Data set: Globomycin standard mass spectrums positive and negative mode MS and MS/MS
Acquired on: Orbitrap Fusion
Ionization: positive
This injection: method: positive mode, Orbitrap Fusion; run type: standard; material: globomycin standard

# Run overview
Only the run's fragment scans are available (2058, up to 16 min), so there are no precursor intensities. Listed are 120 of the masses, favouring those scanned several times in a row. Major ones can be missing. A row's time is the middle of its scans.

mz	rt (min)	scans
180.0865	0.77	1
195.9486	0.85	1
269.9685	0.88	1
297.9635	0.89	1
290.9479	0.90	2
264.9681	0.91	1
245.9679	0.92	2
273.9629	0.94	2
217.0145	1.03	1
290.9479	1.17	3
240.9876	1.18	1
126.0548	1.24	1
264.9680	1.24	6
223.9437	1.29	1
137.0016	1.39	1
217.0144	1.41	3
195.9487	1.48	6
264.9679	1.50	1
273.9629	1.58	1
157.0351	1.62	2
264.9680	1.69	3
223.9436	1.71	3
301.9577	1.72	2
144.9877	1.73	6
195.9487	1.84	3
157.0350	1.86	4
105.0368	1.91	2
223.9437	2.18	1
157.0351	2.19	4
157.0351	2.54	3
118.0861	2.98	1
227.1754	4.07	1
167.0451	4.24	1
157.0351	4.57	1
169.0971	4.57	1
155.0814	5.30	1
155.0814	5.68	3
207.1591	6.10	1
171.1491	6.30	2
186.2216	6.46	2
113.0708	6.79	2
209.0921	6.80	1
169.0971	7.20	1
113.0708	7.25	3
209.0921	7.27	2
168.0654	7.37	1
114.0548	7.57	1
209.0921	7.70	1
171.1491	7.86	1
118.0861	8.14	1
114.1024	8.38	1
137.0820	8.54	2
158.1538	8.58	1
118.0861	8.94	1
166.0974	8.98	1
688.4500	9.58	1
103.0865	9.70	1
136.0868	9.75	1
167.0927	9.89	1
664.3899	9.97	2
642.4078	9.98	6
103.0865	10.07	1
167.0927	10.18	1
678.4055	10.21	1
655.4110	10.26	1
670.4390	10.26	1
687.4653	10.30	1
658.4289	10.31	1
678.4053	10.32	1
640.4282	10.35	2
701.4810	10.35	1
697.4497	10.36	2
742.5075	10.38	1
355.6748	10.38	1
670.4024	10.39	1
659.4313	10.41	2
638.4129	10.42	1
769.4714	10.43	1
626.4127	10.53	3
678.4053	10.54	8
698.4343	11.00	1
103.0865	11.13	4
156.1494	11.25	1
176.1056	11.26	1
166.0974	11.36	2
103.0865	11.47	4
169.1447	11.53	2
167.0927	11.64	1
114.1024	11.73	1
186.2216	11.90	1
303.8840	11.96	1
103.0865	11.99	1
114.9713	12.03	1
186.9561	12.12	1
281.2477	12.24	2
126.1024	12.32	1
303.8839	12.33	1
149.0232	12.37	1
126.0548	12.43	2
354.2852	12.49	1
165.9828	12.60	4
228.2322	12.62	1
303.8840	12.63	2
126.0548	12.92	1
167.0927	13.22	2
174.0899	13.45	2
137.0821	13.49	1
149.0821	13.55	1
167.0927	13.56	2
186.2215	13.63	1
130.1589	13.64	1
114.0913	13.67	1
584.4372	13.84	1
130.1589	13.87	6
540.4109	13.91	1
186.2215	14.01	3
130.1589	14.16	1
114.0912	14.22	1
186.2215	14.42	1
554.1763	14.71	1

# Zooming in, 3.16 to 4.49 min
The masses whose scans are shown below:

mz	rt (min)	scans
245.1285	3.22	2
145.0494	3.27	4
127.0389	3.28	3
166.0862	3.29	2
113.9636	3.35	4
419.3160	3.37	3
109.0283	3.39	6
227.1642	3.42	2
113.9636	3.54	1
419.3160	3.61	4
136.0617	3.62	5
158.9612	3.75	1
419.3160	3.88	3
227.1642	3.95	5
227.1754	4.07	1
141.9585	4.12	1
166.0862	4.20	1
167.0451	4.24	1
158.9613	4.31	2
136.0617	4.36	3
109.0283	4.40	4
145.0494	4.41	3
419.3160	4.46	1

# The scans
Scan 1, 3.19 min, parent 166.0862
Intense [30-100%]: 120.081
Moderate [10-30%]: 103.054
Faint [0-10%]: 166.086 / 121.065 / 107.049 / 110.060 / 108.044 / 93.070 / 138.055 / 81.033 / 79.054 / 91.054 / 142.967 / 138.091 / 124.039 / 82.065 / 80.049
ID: C9H11NO2, seen as [M+H]+. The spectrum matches Phenylalanine, NC(Cc1ccccc1)C(=O)O (MSI level 2). Compound class: Organic acids and derivatives / Carboxylic acids and derivatives.
Fragment ions:
- 79.054 C6H7+ (loss of C3H5NO2)
- 91.054 C7H7+ (loss of C2H5NO2)
- 93.070 C7H9+ (loss of C2H3NO2)
- 103.054 C8H7+ (loss of CH5NO2)
- 107.049 C7H7O+ (loss of C2H5NO)
- 120.081 C8H10N+ (loss of CH2O2)
- 166.086 precursor

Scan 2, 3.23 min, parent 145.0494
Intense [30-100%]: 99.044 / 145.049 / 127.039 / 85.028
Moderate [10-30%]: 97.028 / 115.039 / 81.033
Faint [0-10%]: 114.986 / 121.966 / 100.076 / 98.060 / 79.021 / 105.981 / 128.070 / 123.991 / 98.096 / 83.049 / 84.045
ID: The ion is C6H9O4+.
Fragment ions:
- 81.033 C5H5O+ (loss of CH2O2 + H2O)
- 85.028 C4H5O2+ (loss of C2H4O2)
- 97.028 C5H5O2+ (loss of CH4O2)
- 99.044 C5H7O2+ (loss of CH2O2)
- 115.039 C5H7O3+ (loss of CH2O)
- 127.039 C6H7O3+ (loss of H2O)
- 145.049 precursor

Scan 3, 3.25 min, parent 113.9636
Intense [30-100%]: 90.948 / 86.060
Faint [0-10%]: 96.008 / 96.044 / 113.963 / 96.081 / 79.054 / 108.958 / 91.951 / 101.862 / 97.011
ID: No confident match or formula.

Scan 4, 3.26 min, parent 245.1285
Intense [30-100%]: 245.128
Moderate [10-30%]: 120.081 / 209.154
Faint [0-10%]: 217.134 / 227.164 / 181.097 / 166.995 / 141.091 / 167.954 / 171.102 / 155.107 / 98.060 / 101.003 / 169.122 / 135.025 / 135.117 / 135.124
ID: Likely formula C14H16N2O2 ([M+H]+, ion C14H17N2O2+).
Ranked candidates for C14H16N2O2 [M+H]+:
- cyclo(L-Phe-D-Pro), O=C1NC(Cc2ccccc2)C(=O)N2CCCC12 11%
- not listed 89%
Fragment ions:
- 98.060 C5H8NO+
- 120.081 C8H10N+
- 135.117 C10H15+
- 141.091 C8H13O2+
- 181.097 C9H13N2O2+ (loss of C5H4)
- 217.134 C13H17N2O+ (loss of CO)
- 245.128 precursor

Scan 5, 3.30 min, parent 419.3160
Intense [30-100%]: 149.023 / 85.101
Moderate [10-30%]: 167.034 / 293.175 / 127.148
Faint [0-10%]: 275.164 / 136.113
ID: [M+H]+ of C26H42O4; probably Diisononyl phthalate, CC(C)CCCCCCOC(=O)c1ccccc1C(=O)OCCCCCCC(C)C or a near isomer. Class: Benzene and substituted derivatives.
Ranked candidates for C26H42O4 [M+H]+:
- Diisononyl phthalate, CC(C)CCCCCCOC(=O)c1ccccc1C(=O)OCCCCCCC(C)C 37%
- Bis(3,5,5-trimethylhexyl) phthalate, CC(CCOC(=O)c1ccccc1C(=O)OCCC(C)CC(C)(C)C)CC(C)(C)C 8%
- not listed 55%
Fragment ions:
- 85.101 C6H13+
- 127.148 C9H19+
- 149.023 C8H5O3+
- 167.034 C8H7O4+
- 293.175 C17H25O4+

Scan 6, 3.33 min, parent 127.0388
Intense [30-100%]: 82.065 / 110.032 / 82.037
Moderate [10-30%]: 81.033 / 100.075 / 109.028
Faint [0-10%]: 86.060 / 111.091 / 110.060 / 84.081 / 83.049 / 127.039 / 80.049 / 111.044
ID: The ion is C6H7O3+. Some main peaks are unassigned, so the spectrum may be mixed.

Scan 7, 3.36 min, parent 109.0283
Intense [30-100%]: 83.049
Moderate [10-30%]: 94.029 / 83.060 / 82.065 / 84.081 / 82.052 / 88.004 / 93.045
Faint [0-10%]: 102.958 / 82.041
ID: Unassigned.

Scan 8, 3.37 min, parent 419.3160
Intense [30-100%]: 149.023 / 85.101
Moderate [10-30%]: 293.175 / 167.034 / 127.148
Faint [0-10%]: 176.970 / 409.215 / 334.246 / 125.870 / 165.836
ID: Likely formula C26H42O4 ([M+H]+, ion C26H43O4+). Class: Benzene and substituted derivatives.
Fragment ions:
- 85.101 C6H13+
- 127.148 C9H19+
- 149.023 C8H5O3+
- 167.034 C8H7O4+
- 293.175 C17H25O4+

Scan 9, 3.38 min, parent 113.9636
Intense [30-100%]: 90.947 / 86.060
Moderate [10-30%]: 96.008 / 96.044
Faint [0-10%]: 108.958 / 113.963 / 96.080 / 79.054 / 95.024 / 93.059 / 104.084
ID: No annotation.

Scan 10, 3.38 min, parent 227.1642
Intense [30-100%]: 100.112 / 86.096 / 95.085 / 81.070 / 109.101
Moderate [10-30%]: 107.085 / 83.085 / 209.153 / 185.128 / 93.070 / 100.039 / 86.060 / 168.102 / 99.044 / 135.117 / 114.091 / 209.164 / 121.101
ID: Losses from the precursor: H2O to 209.153. Fragments with one fitting formula: 135.117 C10H15+, 121.101 C9H13+, 109.101 C8H13+, 107.085 C8H11+, 99.044 C5H7O2+, 95.085 C7H11+, 93.070 C7H9+, 83.085 C6H11+, 81.070 C6H9+.

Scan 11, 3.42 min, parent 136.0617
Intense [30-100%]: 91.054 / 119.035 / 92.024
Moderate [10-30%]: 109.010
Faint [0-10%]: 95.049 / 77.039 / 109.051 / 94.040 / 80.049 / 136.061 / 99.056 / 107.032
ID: The ion is C5H6N5+. Some main peaks are unassigned, so the spectrum may be mixed.

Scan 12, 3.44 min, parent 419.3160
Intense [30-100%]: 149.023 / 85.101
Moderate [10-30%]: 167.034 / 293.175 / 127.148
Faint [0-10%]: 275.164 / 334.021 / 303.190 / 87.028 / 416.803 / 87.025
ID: [M+H]+ of C26H42O4; probably Diisononyl phthalate, CC(C)CCCCCCOC(=O)c1ccccc1C(=O)OCCCCCCC(C)C or a near isomer. Class: Benzene and substituted derivatives.
Ranked candidates for C26H42O4 [M+H]+:
- Diisononyl phthalate, CC(C)CCCCCCOC(=O)c1ccccc1C(=O)OCCCCCCC(C)C 37%
- Bis(3,5,5-trimethylhexyl) phthalate, CC(CCOC(=O)c1ccccc1C(=O)OCCC(C)CC(C)(C)C)CC(C)(C)C 8%
- not listed 55%
Fragment ions:
- 85.101 C6H13+
- 127.148 C9H19+
- 149.023 C8H5O3+
- 167.034 C8H7O4+
- 275.164 C17H23O3+
- 293.175 C17H25O4+

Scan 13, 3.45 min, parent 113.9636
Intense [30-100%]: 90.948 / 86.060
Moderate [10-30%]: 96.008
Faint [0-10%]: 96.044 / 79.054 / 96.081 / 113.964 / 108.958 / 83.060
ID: No annotation.

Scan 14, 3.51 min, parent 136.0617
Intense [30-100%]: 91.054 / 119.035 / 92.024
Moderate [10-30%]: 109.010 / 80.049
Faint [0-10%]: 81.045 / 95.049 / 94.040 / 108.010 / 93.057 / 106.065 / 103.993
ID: The ion is C5H6N5+.

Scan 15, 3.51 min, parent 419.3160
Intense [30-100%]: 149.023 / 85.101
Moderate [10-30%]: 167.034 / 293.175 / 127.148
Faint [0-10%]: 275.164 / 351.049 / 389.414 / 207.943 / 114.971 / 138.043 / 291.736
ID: [M+H]+ of C26H42O4; probably Diisononyl phthalate, CC(C)CCCCCCOC(=O)c1ccccc1C(=O)OCCCCCCC(C)C or a near isomer. Class: Benzene and substituted derivatives.
Ranked candidates for C26H42O4 [M+H]+:
- Diisononyl phthalate, CC(C)CCCCCCOC(=O)c1ccccc1C(=O)OCCCCCCC(C)C 36%
- Bis(3,5,5-trimethylhexyl) phthalate, CC(CCOC(=O)c1ccccc1C(=O)OCCC(C)CC(C)(C)C)CC(C)(C)C 8%
- not listed 56%
Fragment ions:
- 85.101 C6H13+
- 127.148 C9H19+
- 149.023 C8H5O3+
- 167.034 C8H7O4+
- 293.175 C17H25O4+

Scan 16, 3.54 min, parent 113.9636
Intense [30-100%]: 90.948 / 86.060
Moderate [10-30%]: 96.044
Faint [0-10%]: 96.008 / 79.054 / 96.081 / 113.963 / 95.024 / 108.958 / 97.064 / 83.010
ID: No annotation.

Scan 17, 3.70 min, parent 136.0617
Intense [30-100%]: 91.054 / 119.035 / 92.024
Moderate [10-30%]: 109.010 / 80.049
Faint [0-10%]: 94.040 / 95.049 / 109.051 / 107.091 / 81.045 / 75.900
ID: The ion is C5H6N5+. Some main peaks are unassigned, so the spectrum may be mixed.

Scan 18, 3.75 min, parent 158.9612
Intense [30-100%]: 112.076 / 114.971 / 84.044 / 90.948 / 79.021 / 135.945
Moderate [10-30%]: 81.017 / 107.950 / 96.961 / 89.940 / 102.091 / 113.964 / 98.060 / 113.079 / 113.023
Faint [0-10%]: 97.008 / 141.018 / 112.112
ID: Reads as iron adduct ion (FeC3H5NO3+).

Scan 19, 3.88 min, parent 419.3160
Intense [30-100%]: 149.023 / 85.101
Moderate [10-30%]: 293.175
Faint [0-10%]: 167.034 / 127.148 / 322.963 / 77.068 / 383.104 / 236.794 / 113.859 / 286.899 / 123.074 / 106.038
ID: Likely formula C26H42O4 ([M+H]+, ion C26H43O4+). Class: Benzene and substituted derivatives.
Fragment ions:
- 85.101 C6H13+
- 127.148 C9H19+
- 149.023 C8H5O3+
- 167.034 C8H7O4+
- 293.175 C17H25O4+

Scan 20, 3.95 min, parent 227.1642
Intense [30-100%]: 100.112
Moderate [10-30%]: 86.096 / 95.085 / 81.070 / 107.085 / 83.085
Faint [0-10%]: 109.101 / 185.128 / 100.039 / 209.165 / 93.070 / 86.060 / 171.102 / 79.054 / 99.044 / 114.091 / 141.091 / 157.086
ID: Fragments with one fitting formula: 171.102 C9H15O3+, 109.101 C8H13+, 107.085 C8H11+, 99.044 C5H7O2+, 95.085 C7H11+, 93.070 C7H9+, 83.085 C6H11+, 81.070 C6H9+, 79.054 C6H7+.

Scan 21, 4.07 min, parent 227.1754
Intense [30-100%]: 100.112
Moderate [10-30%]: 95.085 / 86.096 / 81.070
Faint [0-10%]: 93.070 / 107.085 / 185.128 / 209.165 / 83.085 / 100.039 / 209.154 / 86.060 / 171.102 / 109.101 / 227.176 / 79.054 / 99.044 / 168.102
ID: The ion is C12H23N2O2+.
Fragment ions:
- 79.054 C6H7+
- 81.070 C6H9+
- 83.085 C6H11+
- 86.060 C4H8NO+
- 86.096 C5H12N+
- 93.070 C7H9+
- 95.085 C7H11+
- 99.044 C5H7O2+
- 100.039 C4H6NO2+
- 100.112 C6H14N+
- 107.085 C8H11+
- 109.101 C8H13+
- 168.102 C9H14NO2+ (loss of C3H9N)
- 185.128 C9H17N2O2+ (loss of C3H6)
- 209.165 C12H21N2O+ (loss of H2O)
- 227.176 precursor

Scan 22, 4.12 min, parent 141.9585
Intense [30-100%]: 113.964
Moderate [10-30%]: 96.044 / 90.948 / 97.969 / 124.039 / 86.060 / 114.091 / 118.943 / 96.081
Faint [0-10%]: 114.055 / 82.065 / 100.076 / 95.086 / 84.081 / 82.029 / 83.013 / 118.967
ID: Losses from the precursor: CO to 113.964, CO2 to 97.969.

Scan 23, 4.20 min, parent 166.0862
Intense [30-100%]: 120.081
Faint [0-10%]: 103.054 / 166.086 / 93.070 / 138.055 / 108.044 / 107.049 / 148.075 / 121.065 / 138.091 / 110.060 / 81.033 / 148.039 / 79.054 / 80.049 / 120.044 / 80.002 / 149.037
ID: Likely formula C9H11NO2 ([M+H]+, ion C9H12NO2+).
Ranked candidates for C9H11NO2 [M+H]+:
- Phenylalanine, NC(Cc1ccccc1)C(=O)O 38%
- not listed 62%
Fragment ions:
- 103.054 C8H7+ (loss of CH5NO2)
- 120.081 C8H10N+ (loss of CH2O2)
- 166.086 precursor

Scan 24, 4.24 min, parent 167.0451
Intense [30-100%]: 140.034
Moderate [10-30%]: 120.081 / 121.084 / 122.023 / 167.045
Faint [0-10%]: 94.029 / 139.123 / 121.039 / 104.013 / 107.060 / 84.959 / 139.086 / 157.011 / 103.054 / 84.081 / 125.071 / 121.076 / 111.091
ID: Likely formula C7H6N2O3 ([M+H]+, ion C7H7N2O3+). Class: Pyridines and derivatives.
Ranked candidates for C7H6N2O3 [M+H]+:
- 6-carbamoylpyridine-2-carboxylic acid, NC(=O)c1cccc(C(=O)O)n1 14%
- 2-carbamoylpyridine-4-carboxylic acid, NC(=O)c1cc(C(=O)O)ccn1 5%
- not listed 81%
Fragment ions:
- 94.029 C5H4NO+ (loss of C2H3NO2)
- 121.039 C6H5N2O+ (loss of CH2O2)
- 122.023 C6H4NO2+ (loss of CH3NO)
- 140.034 C6H6NO3+ (loss of HCN)
- 167.045 precursor

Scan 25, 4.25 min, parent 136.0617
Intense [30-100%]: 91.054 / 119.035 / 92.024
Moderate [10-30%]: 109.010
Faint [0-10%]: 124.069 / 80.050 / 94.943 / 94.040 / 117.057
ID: The ion is C5H6N5+. Some main peaks are unassigned, so the spectrum may be mixed.

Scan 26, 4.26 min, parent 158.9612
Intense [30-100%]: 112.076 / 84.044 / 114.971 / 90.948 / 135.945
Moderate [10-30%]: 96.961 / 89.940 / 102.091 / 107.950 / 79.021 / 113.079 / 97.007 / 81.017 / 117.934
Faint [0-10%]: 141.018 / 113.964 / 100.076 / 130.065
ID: Reads as iron adduct ion (FeC3H5NO3+).

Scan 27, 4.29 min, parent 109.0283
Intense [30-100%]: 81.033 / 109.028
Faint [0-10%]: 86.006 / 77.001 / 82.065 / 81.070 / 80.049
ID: The ion is C6H5O2+.
Fragment ions:
- 81.033 C5H5O+ (loss of CO)
- 109.028 precursor

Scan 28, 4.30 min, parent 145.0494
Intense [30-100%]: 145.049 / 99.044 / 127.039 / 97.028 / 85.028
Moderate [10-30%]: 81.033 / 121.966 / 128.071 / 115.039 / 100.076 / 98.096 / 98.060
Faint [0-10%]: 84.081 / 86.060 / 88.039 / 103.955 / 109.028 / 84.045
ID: Losses from the precursor: H2O to 127.039, CH2O2 to 99.044, C2H4O2 to 85.028, CH2O2 + H2O to 81.033. Fragments with one fitting formula: 127.039 C6H7O3+, 115.039 C5H7O3+, 99.044 C5H7O2+, 97.028 C5H5O2+, 88.039 C3H6NO2+, 85.028 C4H5O2+, 84.045 C4H6NO+, 81.033 C5H5O+.

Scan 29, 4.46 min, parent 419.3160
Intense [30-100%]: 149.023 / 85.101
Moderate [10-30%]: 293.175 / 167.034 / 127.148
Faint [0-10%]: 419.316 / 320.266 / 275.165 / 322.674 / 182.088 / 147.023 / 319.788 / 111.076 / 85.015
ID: The ion is C26H43O4+. Class: Benzene and substituted derivatives.
Fragment ions:
- 85.101 C6H13+
- 127.148 C9H19+
- 149.023 C8H5O3+
- 167.034 C8H7O4+
- 293.175 C17H25O4+
- 419.316 precursor

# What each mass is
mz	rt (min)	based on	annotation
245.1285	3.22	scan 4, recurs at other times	probably C14H16N2O2 [M+H]+ (perhaps background, or a peak's tail)
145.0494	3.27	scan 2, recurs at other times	C6H9O4+ (perhaps background, or a peak's tail)
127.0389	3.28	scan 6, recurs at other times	probably C6H7O3+ (the spectrum may be mixed) (perhaps background, or a peak's tail)
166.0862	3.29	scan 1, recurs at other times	putatively Phenylalanine, C9H11NO2 [M+H]+ (perhaps background, or a peak's tail)
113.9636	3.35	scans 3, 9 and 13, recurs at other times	unlabelled (perhaps background, or a peak's tail)
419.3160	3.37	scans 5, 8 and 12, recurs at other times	likely Diisononyl phthalate or an isomer, C26H42O4 [M+H]+, usually a lab contaminant (perhaps background, or a peak's tail)
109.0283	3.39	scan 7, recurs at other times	unlabelled (perhaps background, or a peak's tail)
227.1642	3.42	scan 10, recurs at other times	unlabelled (perhaps background, or a peak's tail)
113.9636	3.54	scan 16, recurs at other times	unlabelled (perhaps background, or a peak's tail)
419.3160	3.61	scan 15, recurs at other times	likely Diisononyl phthalate or an isomer, C26H42O4 [M+H]+, usually a lab contaminant (perhaps background, or a peak's tail)
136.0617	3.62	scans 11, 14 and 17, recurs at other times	probably C5H6N5+ (the spectrum may be mixed) (perhaps background, or a peak's tail)
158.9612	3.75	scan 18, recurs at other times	probably an iron adduct ion (perhaps background, or a peak's tail)
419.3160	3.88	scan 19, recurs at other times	probably C26H42O4 [M+H]+ (perhaps background, or a peak's tail)
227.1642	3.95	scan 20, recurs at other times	unlabelled (perhaps background, or a peak's tail)
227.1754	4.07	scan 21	C12H23N2O2+
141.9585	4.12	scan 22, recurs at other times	unlabelled (perhaps background, or a peak's tail)
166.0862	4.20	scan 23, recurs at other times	probably C9H11NO2 [M+H]+ (perhaps background, or a peak's tail)
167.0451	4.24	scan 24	probably C7H6N2O3 [M+H]+
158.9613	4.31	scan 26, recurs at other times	probably an iron adduct ion (perhaps background, or a peak's tail)
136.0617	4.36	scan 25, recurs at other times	probably C5H6N5+ (the spectrum may be mixed) (perhaps background, or a peak's tail)
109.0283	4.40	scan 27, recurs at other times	C6H5O2+ (perhaps background, or a peak's tail)
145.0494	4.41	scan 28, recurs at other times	unlabelled (perhaps background, or a peak's tail)
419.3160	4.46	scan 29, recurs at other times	C26H43O4+ (perhaps background, or a peak's tail)